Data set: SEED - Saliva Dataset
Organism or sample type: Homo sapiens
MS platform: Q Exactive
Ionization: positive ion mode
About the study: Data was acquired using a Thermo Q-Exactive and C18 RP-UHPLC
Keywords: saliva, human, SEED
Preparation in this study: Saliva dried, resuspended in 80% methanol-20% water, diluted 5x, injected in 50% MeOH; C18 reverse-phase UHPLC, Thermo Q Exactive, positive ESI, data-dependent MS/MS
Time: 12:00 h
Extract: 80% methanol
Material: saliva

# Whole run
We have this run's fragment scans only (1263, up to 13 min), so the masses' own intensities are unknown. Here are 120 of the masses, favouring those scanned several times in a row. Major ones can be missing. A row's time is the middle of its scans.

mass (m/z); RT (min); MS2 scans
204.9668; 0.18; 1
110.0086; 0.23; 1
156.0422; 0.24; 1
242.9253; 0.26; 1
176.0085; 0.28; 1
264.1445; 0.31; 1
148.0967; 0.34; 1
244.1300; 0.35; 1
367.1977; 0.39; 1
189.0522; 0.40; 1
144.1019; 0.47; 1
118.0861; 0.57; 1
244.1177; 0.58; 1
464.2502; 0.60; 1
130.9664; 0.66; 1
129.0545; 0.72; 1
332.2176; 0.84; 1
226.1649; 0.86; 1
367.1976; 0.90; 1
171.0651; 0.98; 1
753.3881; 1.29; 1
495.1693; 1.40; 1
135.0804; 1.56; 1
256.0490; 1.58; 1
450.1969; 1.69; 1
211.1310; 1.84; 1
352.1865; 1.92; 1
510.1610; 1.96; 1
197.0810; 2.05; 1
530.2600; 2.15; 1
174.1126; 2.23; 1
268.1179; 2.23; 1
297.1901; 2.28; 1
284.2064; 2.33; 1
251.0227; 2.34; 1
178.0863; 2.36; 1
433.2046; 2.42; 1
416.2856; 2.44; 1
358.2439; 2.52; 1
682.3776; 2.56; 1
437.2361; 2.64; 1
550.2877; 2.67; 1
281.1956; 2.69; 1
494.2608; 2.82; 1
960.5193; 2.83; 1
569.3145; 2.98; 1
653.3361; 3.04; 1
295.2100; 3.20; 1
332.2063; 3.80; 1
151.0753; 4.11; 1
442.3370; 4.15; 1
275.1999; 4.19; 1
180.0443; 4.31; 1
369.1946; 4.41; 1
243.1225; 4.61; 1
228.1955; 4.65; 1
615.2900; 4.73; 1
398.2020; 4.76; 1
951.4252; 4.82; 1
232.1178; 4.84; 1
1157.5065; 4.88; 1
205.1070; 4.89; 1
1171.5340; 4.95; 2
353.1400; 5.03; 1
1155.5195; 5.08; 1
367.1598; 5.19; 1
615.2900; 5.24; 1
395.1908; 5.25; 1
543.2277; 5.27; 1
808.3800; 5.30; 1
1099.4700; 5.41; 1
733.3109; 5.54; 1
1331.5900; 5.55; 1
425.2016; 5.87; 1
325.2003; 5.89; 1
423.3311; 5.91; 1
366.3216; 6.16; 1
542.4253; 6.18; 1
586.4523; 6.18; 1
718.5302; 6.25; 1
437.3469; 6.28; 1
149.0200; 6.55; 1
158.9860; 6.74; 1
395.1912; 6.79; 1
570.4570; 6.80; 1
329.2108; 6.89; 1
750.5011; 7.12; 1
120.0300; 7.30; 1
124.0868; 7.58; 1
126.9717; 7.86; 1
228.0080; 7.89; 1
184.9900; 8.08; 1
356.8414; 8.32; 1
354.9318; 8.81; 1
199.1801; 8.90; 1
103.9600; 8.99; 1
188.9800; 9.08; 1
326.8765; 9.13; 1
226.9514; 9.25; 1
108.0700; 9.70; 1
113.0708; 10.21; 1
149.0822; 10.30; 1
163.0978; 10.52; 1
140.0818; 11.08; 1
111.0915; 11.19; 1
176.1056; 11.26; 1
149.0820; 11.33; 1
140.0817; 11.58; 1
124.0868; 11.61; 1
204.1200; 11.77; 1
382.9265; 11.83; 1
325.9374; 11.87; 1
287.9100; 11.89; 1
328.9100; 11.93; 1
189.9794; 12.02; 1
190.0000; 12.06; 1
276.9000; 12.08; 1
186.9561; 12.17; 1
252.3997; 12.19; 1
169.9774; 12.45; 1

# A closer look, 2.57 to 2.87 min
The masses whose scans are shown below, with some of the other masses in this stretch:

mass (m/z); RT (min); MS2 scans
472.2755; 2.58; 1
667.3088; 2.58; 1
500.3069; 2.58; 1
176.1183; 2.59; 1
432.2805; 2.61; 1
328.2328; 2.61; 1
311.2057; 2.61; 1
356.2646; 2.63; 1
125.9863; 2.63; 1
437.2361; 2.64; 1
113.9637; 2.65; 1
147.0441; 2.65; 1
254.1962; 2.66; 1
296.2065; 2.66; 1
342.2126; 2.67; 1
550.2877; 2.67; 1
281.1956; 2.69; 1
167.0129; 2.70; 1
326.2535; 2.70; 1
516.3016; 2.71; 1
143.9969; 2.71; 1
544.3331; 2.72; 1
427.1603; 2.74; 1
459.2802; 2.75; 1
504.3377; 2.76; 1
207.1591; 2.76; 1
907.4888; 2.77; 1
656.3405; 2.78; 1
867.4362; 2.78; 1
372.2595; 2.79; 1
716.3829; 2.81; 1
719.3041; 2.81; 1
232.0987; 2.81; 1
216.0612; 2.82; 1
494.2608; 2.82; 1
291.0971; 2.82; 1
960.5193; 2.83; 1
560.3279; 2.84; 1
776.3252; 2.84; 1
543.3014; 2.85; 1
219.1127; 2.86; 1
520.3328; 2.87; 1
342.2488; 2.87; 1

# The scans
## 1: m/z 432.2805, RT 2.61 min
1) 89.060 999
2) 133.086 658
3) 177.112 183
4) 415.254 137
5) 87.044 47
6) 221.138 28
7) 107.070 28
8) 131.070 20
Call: [M+NH4]+ of C18H38O10, probably Nonaethylene glycol, OCCOCCOCCOCCOCCOCCOCCOCCOCCO. Likely class: Organooxygen compounds.
Peak formulas, by exact mass: 415.254 C18H39O10+; 177.112 C8H17O4+ (piece *CCOCCOCCOCCO); 133.086 C6H13O3+ (piece *CCOCCOCCO); 89.060 C4H9O2+ (piece *CCOCCO); 87.044 C4H7O2+
Chance of each structure for C18H38O10 [M+NH4]+: 88% Nonaethylene glycol, OCCOCCOCCOCCOCCOCCOCCOCCOCCO; 12% other

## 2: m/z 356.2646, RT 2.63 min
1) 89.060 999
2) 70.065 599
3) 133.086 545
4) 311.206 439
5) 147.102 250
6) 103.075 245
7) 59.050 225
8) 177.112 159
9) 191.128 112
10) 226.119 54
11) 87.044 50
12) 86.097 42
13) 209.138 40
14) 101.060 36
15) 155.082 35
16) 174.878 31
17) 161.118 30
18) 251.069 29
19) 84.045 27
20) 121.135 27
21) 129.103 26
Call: Ion formula probably C16H38NO7+. Likely class: Organooxygen compounds.
Peak formulas, by exact mass: 311.206 C14H31O7+; 209.138 C9H21O5+; 191.128 C9H19O4+; 177.112 C8H17O4+; 147.102 C7H15O3+; 133.086 C6H13O3+; 103.075 C5H11O2+; 89.060 C4H9O2+; 87.044 C4H7O2+; 59.050 C3H7O+

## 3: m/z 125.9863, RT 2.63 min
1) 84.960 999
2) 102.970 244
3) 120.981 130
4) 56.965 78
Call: Likely calcium adduct ion: CaC3H4NO2+.

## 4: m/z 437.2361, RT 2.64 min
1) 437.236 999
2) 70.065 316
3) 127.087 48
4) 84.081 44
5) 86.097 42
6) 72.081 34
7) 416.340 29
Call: Comes out with scan 1, and the two masses fit one molecule, C18H38O10, as [M+NH4]+ there and [M+Na]+ here. Going by this scan only: By mass alone: 127.087 C6H11N2O+, 86.097 C5H12N+, 84.081 C5H10N+, 72.081 C4H10N+, 70.065 C4H8N+. Possible markers: 70.065 (proline immonium). Candidate ion formulas, none certain: C25H33N4OS+ 0.27.

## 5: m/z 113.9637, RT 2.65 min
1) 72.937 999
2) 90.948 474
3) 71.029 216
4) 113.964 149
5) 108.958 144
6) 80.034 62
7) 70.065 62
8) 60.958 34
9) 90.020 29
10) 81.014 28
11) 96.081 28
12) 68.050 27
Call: Likely iron adduct ion: FeC2H4NO+.

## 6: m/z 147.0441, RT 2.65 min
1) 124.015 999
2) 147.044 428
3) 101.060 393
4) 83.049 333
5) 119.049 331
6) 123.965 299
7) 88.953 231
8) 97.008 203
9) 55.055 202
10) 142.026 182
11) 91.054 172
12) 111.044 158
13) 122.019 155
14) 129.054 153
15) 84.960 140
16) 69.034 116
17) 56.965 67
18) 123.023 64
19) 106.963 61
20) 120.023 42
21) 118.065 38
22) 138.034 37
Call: Ion formula C9H7O2+; adduct and structure open. Much of the strong signal is not assigned to this ion.

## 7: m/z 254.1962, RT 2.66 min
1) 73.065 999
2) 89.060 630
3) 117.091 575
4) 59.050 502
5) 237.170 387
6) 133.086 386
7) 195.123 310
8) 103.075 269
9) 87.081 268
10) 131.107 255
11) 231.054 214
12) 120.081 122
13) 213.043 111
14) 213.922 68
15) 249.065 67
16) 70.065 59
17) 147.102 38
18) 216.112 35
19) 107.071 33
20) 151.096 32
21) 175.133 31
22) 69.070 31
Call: Ion C11H28NO5+, likely [M+NH4]+ of C11H24O5; structure open. Likely class: Organooxygen compounds.
Peak formulas, by exact mass: 237.170 C11H25O5+; 195.123 C8H19O5+; 133.086 C6H13O3+; 131.107 C7H15O2+; 117.091 C6H13O2+; 103.075 C5H11O2+; 89.060 C4H9O2+; 87.081 C5H11O+; 73.065 C4H9O+; 59.050 C3H7O+

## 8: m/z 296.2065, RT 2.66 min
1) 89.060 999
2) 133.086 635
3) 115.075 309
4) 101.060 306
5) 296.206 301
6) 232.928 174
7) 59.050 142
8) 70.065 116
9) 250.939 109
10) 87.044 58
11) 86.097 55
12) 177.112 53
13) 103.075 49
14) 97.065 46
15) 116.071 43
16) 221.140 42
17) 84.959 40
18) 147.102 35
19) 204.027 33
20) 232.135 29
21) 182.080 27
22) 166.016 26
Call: Ion formula C13H30NO6+; adduct and structure open.
Peak formulas, by exact mass: 296.206 precursor; 177.112 C8H17O4+; 133.086 C6H13O3+; 116.071 C5H10NO2+; 115.075 C6H11O2+; 103.075 C5H11O2+; 101.060 C5H9O2+; 97.065 C6H9O+; 89.060 C4H9O2+; 87.044 C4H7O2+; 86.097 C5H12N+; 70.065 C4H8N+; 59.050 C3H7O+
Chance of each structure: 8% 1,4,7,10,13,16-hexaoxacyclononadecane, C1COCCOCCOCCOCCOCCOC1 as [M+NH4]+; 6% NCCCOCCOCCOCCOCCOCCO as [M+H]+ (in silico); 3% 2-methyl-1,4,7,10,13,16-hexaoxacyclooctadecane, CC1COCCOCCOCCOCCOCCO1 as [M+NH4]+; 83% other

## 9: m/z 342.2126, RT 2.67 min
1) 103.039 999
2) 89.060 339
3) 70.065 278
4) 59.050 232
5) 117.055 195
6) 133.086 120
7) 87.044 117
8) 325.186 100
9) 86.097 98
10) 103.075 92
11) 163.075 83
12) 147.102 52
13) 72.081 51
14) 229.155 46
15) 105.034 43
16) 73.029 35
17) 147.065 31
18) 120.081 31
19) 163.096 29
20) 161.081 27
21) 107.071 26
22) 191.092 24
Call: Ion formula C14H32NO8+; adduct and structure open.
Peak formulas, by exact mass: 325.186 C14H29O8+; 163.075 C10H11O2+; 147.102 C7H15O3+; 133.086 C6H13O3+; 117.055 C5H9O3+; 105.034 C7H5O+; 103.075 C5H11O2+; 103.039 C4H7O3+; 89.060 C4H9O2+; 87.044 C4H7O2+; 59.050 C3H7O+

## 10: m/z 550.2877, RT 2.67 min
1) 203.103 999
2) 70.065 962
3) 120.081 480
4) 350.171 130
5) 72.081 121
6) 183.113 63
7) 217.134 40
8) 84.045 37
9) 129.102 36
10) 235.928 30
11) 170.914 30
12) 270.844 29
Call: Ion C26H40N5O8+, likely [M+H]+ of C26H39N5O8; structure open. Likely class: Polypeptides.
Peak formulas, by exact mass: 350.171 C17H24N3O5+; 203.103 C8H15N2O4+; 183.113 C9H15N2O2+; 120.081 C8H10N+; 72.081 C4H10N+; 70.065 C4H8N+
Chance of each structure for C26H39N5O8 [M+H]+: 10% CC(C)C(N)C(=O)NC(C(=O)NC(Cc1ccccc1)C(=O)N1CCCC1C(=O)NC(CO)C(=O)O)C(C)O (in silico); 90% other

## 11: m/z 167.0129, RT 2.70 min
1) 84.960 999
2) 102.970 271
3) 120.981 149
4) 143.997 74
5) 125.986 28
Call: Likely inorganic or metal-containing ion.

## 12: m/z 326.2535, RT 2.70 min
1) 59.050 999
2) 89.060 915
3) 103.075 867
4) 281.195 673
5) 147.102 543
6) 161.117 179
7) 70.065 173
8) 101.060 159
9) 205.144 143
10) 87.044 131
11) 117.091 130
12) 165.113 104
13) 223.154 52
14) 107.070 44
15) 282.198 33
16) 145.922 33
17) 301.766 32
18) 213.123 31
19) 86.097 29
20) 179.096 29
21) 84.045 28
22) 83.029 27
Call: Ion formula probably C15H36NO6+.
Peak formulas, by exact mass: 281.195 C13H29O6+; 223.154 C10H23O5+; 165.113 C7H17O4+; 161.117 C8H17O3+; 147.102 C7H15O3+; 117.091 C6H13O2+; 107.070 C4H11O3+; 103.075 C5H11O2+; 101.060 C5H9O2+; 89.060 C4H9O2+; 87.044 C4H7O2+; 59.050 C3H7O+

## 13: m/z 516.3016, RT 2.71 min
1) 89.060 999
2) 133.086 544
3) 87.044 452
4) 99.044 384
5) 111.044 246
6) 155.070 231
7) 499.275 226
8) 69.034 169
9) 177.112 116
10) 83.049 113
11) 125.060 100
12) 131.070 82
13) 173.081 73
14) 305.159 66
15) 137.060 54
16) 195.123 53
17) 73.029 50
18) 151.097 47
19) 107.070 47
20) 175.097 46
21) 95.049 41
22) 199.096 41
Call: Ion formula probably C22H46NO12+.
Peak formulas, by exact mass: 499.275 C22H43O12+; 199.096 C10H15O4+; 195.123 C8H19O5+; 177.112 C8H17O4+; 175.097 C8H15O4+; 173.081 C8H13O4+; 155.070 C8H11O3+; 151.097 C6H15O4+; 137.060 C8H9O2+; 133.086 C6H13O3+; 131.070 C6H11O3+; 125.060 C7H9O2+; 111.044 C6H7O2+; 107.070 C4H11O3+; 99.044 C5H7O2+; 95.049 C6H7O+; 89.060 C4H9O2+; 87.044 C4H7O2+; 83.049 C5H7O+; 73.029 C3H5O2+; 69.034 C4H5O+
Chance of each structure for C22H42O12 [M+NH4]+: 28% OCCOCCOCCOCCOC1COC2C(OCCOCCOCCOCCO)COC12; 6% O=C(CCCCC(=O)OCCOCCOCCOCCO)OCCOCCOCCOCCO; 3% OCCOCCOCCOCCOCCOC1COC2C(OCCOCCOCCO)COC12 (in silico); 63% other

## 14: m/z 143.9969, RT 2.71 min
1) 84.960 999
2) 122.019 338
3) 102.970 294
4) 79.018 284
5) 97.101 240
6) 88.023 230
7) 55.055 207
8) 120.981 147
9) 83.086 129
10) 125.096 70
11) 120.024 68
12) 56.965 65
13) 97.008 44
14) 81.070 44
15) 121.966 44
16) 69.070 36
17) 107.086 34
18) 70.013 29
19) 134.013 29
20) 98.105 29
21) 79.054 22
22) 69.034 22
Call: Likely inorganic or metal-containing ion. This scan alone may not settle the call.

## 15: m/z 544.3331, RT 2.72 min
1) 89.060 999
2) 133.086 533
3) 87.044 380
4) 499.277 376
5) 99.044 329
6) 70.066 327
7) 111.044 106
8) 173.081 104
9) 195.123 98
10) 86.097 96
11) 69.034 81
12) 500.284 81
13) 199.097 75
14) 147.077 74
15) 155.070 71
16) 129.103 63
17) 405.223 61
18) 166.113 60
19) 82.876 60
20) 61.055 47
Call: Ion formula probably C24H50NO12+.
Peak formulas, by exact mass: 499.277 C22H43O12+; 199.097 C10H15O4+; 195.123 C8H19O5+; 173.081 C8H13O4+; 155.070 C8H11O3+; 133.086 C6H13O3+; 111.044 C6H7O2+; 99.044 C5H7O2+; 89.060 C4H9O2+; 87.044 C4H7O2+; 69.034 C4H5O+

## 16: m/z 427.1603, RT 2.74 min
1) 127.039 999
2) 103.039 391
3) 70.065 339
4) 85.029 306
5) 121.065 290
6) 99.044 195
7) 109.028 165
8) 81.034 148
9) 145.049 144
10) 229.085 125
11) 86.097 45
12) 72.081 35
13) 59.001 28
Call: Candidate ion formulas, none certain: C21H23N4O6+ 0.54. If right, neutral C21H22N4O6, [M+H]+. If C21H23N4O6+: fragment formulas: 229.085 C14H13O3+, 145.049 C6H9O4+, 127.039 C6H7O3+, 121.065 C8H9O+, 109.028 C6H5O2+, 103.039 C4H7O3+, 99.044 C5H7O2+, 86.097 C5H12N+, 85.029 C4H5O2+, 81.034 C5H5O+, 70.065 C4H8N+.

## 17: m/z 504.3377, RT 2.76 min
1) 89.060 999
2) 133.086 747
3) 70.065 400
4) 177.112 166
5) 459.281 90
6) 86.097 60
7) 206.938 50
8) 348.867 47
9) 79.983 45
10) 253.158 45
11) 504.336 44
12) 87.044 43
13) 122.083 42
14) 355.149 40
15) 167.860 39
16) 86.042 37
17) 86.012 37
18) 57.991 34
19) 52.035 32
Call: Ion formula probably C22H50NO11+.
Peak formulas, by exact mass: 504.336 precursor; 459.281 C20H43O11+; 253.158 C18H21O+; 177.112 C8H17O4+; 133.086 C6H13O3+; 89.060 C4H9O2+; 87.044 C4H7O2+

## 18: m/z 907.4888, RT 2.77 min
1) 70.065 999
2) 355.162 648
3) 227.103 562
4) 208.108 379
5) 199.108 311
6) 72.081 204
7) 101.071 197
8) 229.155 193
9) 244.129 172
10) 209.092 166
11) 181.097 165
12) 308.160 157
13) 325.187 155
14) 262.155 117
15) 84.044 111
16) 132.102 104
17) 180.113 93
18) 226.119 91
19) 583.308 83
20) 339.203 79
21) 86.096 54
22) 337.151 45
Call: Ion C41H67N10O13+, likely [M+H]+ of C41H66N10O13; structure open.
Peak formulas, by exact mass: 308.160 C15H22N3O4+; 262.155 C14H20N3O2+; 244.129 C10H18N3O4+; 229.155 C11H21N2O3+; 227.103 C10H15N2O4+; 226.119 C10H16N3O3+; 209.092 C10H13N2O3+; 208.108 C10H14N3O2+; 199.108 C9H15N2O3+; 181.097 C9H13N2O2+; 180.113 C9H14N3O+; 132.102 C6H14NO2+; 101.071 C4H9N2O+; 86.096 C5H12N+; 84.044 C4H6NO+; 72.081 C4H10N+; 70.065 C4H8N+

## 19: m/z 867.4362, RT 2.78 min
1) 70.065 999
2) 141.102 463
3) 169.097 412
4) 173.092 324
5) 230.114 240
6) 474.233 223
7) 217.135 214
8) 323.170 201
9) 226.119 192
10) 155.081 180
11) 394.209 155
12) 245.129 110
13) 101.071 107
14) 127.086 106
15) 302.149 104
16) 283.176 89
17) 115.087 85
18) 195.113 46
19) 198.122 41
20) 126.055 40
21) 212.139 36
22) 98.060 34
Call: Ion C41H59N10O11+, likely [M+H]+ of C41H58N10O11; structure open. Likely class: Polypeptides.
Peak formulas, by exact mass: 302.149 C16H20N3O3+; 245.129 C14H17N2O2+; 230.114 C9H16N3O4+; 226.119 C10H16N3O3+; 195.113 C10H15N2O2+; 173.092 C7H13N2O3+; 169.097 C8H13N2O2+; 155.081 C7H11N2O2+; 141.102 C7H13N2O+; 127.086 C6H11N2O+; 126.055 C6H8NO2+; 115.087 C5H11N2O+; 101.071 C4H9N2O+; 70.065 C4H8N+

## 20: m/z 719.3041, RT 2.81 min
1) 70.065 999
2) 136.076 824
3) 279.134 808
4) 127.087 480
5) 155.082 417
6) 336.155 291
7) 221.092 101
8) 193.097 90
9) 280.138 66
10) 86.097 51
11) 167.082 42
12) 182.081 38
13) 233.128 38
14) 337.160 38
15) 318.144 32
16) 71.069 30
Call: Ion formula C36H43N6O10+; adduct and structure open. Likely class: Polypeptides.
Peak formulas, by exact mass: 336.155 C16H22N3O5+; 279.134 C14H19N2O4+; 221.092 C11H13N2O3+; 193.097 C10H13N2O2+; 167.082 C8H11N2O2+; 155.082 C7H11N2O2+; 136.076 C8H10NO+; 127.087 C6H11N2O+; 86.097 C5H12N+; 70.065 C4H8N+

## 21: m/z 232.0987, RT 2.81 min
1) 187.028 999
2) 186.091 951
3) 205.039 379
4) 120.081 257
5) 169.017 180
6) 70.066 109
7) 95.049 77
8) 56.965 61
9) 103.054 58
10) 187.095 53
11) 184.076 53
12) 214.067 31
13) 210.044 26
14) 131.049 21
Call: By mass alone: 120.081 C8H10N+, 103.054 C8H7+, 95.049 C6H7O+, 70.066 C4H8N+. Possible markers: 120.081 (phenylalanine immonium).

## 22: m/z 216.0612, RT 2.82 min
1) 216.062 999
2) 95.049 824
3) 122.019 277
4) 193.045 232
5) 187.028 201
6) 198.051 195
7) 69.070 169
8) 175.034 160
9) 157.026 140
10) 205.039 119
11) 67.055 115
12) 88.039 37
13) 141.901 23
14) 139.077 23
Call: Formula C7H9N3O5 ([M+H]+), rings plus double bonds: 5. No structure assigned.
Peak formulas, by exact mass: 216.062 precursor; 198.051 C7H8N3O4+; 175.034 C5H7N2O5+; 95.049 C6H7O+; 88.039 C3H6NO2+; 69.070 C5H9+; 67.055 C5H7+

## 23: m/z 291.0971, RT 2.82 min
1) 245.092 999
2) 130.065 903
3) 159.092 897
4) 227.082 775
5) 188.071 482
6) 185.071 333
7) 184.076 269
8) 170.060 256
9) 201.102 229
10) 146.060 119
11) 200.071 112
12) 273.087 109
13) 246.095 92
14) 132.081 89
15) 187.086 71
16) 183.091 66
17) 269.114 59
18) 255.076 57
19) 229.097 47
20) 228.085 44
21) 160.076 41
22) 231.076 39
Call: Tentatively Malonyltryptophan, O=C(O)CC(=O)NC(Cc1c[nH]c2ccccc12)C(=O)O (C14H14N2O5, [M+H]+). Likely class: Carboxylic acids and derivatives.
Peak formulas, by exact mass: 273.087 C14H13N2O4+; 255.076 C14H11N2O3+; 245.092 C13H13N2O3+; 229.097 C13H13N2O2+; 227.082 C13H11N2O2+; 201.102 C12H13N2O+; 200.071 C12H10NO2+; 188.071 C11H10NO2+; 187.086 C11H11N2O+; 185.071 C11H9N2O+; 184.076 C12H10NO+; 183.091 C12H11N2+; 170.060 C11H8NO+; 160.076 C10H10NO+; 159.092 C10H11N2+; 146.060 C9H8NO+; 132.081 C9H10N+; 130.065 C9H8N+
Chance of each structure for C14H14N2O5 [M+H]+: 68% Malonyltryptophan, O=C(O)CC(=O)NC(Cc1c[nH]c2ccccc12)C(=O)O; 32% other

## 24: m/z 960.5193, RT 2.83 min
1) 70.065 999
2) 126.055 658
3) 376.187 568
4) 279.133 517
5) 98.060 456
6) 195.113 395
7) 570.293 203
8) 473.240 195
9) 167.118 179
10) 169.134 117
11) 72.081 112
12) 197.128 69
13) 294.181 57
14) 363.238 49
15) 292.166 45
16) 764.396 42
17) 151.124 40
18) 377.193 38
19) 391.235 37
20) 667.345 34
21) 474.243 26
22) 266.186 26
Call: Ion formula probably C49H70N9O11+.
Peak formulas, by exact mass: 294.181 C15H24N3O3+; 292.166 C15H22N3O3+; 279.133 C14H19N2O4+; 197.128 C10H17N2O2+; 195.113 C10H15N2O2+; 169.134 C9H17N2O+; 167.118 C9H15N2O+; 126.055 C6H8NO2+; 98.060 C5H8NO+; 72.081 C4H10N+; 70.065 C4H8N+

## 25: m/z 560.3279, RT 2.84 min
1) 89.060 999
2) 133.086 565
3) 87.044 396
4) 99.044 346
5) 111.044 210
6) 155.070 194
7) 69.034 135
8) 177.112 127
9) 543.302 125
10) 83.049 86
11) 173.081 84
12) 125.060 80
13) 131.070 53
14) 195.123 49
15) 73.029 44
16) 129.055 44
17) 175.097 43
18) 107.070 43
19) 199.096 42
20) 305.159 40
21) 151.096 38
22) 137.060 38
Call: Ion C24H50NO13+, likely [M+NH4]+ of C24H46O13; structure open.
Peak formulas, by exact mass: 543.302 C24H47O13+; 305.159 C14H25O7+; 199.096 C10H15O4+; 195.123 C8H19O5+; 177.112 C8H17O4+; 175.097 C8H15O4+; 173.081 C8H13O4+; 155.070 C8H11O3+; 133.086 C6H13O3+; 131.070 C6H11O3+; 129.055 C6H9O3+; 125.060 C7H9O2+; 111.044 C6H7O2+; 107.070 C4H11O3+; 99.044 C5H7O2+; 89.060 C4H9O2+; 87.044 C4H7O2+; 83.049 C5H7O+; 73.029 C3H5O2+; 69.034 C4H5O+

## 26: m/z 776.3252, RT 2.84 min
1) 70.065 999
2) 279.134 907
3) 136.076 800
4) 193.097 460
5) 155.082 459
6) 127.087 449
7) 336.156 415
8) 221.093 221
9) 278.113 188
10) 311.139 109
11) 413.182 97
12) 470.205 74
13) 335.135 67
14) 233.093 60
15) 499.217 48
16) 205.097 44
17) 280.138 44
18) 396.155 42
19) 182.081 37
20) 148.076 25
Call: Ion C38H46N7O11+, likely [M+H]+ of C38H45N7O11; structure open. Likely class: Polypeptides.
Peak formulas, by exact mass: 311.139 C18H19N2O3+; 279.134 C14H19N2O4+; 278.113 C13H16N3O4+; 233.093 C12H13N2O3+; 221.093 C11H13N2O3+; 205.097 C11H13N2O2+; 193.097 C10H13N2O2+; 155.082 C7H11N2O2+; 136.076 C8H10NO+; 127.087 C6H11N2O+; 70.065 C4H8N+
Chance of each structure for C38H45N7O11 [M+H]+: 18% NCC(=O)NC(Cc1ccc(O)cc1)C(=O)NCC(=O)NC(Cc1ccc(O)cc1)C(=O)NCC(=O)N1CCCC1C(=O)NC(Cc1ccc(O)cc1)C(=O)O (in silico); 82% other

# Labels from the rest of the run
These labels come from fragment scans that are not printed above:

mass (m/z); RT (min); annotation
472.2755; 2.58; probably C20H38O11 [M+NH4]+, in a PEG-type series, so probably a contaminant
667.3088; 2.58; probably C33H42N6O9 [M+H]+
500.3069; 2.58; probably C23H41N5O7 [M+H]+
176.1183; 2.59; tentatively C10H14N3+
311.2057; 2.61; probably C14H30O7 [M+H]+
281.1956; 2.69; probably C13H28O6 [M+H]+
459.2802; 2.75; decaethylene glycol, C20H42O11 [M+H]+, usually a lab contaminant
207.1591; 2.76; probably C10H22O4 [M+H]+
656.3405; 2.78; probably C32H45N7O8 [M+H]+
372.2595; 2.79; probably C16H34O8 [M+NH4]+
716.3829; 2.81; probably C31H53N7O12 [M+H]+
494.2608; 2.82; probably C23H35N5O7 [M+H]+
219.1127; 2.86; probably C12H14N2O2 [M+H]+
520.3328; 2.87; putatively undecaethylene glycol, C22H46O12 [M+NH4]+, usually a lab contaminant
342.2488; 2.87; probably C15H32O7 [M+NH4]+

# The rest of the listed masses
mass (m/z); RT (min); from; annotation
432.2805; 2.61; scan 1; likely Nonaethylene glycol, C18H38O10 [M+NH4]+, usually a lab contaminant
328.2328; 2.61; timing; probably [M+NH4]+ of the molecule that gives 311.2057 (C14H30O7)
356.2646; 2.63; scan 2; tentatively C16H38NO7+
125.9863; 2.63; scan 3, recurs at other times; probably a calcium adduct ion (perhaps background, or a peak's tail)
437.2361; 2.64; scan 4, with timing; probably [M+Na]+ of the molecule that gives 432.2805 (likely Nonaethylene glycol), usually a lab contaminant
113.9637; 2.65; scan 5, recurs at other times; probably an iron adduct ion (perhaps background, or a peak's tail)
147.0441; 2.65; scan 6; probably C9H7O2+ (the spectrum may be mixed)
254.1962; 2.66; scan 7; probably C11H24O5 [M+NH4]+
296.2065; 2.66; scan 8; C13H30NO6+
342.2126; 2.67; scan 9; C14H32NO8+
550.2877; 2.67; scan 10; probably C26H39N5O8 [M+H]+
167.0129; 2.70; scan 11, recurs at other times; probably an inorganic or metal-containing ion (perhaps background, or a peak's tail)
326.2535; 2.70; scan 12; tentatively C15H36NO6+
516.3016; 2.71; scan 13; tentatively C22H46NO12+, in a PEG-type series, so probably a contaminant
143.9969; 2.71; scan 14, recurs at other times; probably an inorganic or metal-containing ion (perhaps background, or a peak's tail)
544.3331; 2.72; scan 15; tentatively C24H50NO12+
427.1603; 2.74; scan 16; unknown
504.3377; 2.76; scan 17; tentatively C22H50NO11+
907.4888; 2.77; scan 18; probably C41H66N10O13 [M+H]+
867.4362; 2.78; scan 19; probably C41H58N10O11 [M+H]+
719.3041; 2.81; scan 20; C36H43N6O10+
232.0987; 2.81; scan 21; unknown
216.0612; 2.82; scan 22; probably C7H9N3O5 [M+H]+
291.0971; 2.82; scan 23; tentatively Malonyltryptophan, C14H14N2O5 [M+H]+
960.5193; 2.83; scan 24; tentatively C49H70N9O11+
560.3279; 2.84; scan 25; probably C24H46O13 [M+NH4]+, in a PEG-type series, so probably a contaminant
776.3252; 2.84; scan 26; probably C38H45N7O11 [M+H]+
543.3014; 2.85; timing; probably [M+H]+ of the molecule that gives 560.3279 (C24H46O13), in a PEG-type series, so probably a contaminant

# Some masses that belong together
- At 2.61 min, 2 masses probably come from one molecule, likely Nonaethylene glycol (C18H38O10), usually a lab contaminant: 432.2805 [M+NH4]+ and 437.2361 [M+Na]+.
- At 2.61 min, 2 masses probably come from one molecule, C14H30O7: 311.2057 [M+H]+ and 328.2328 [M+NH4]+.
- At 2.84 min, 2 masses probably come from one molecule, C24H46O13, in a PEG-type series, so probably a contaminant: 560.3279 [M+NH4]+ and 543.3014 [M+H]+.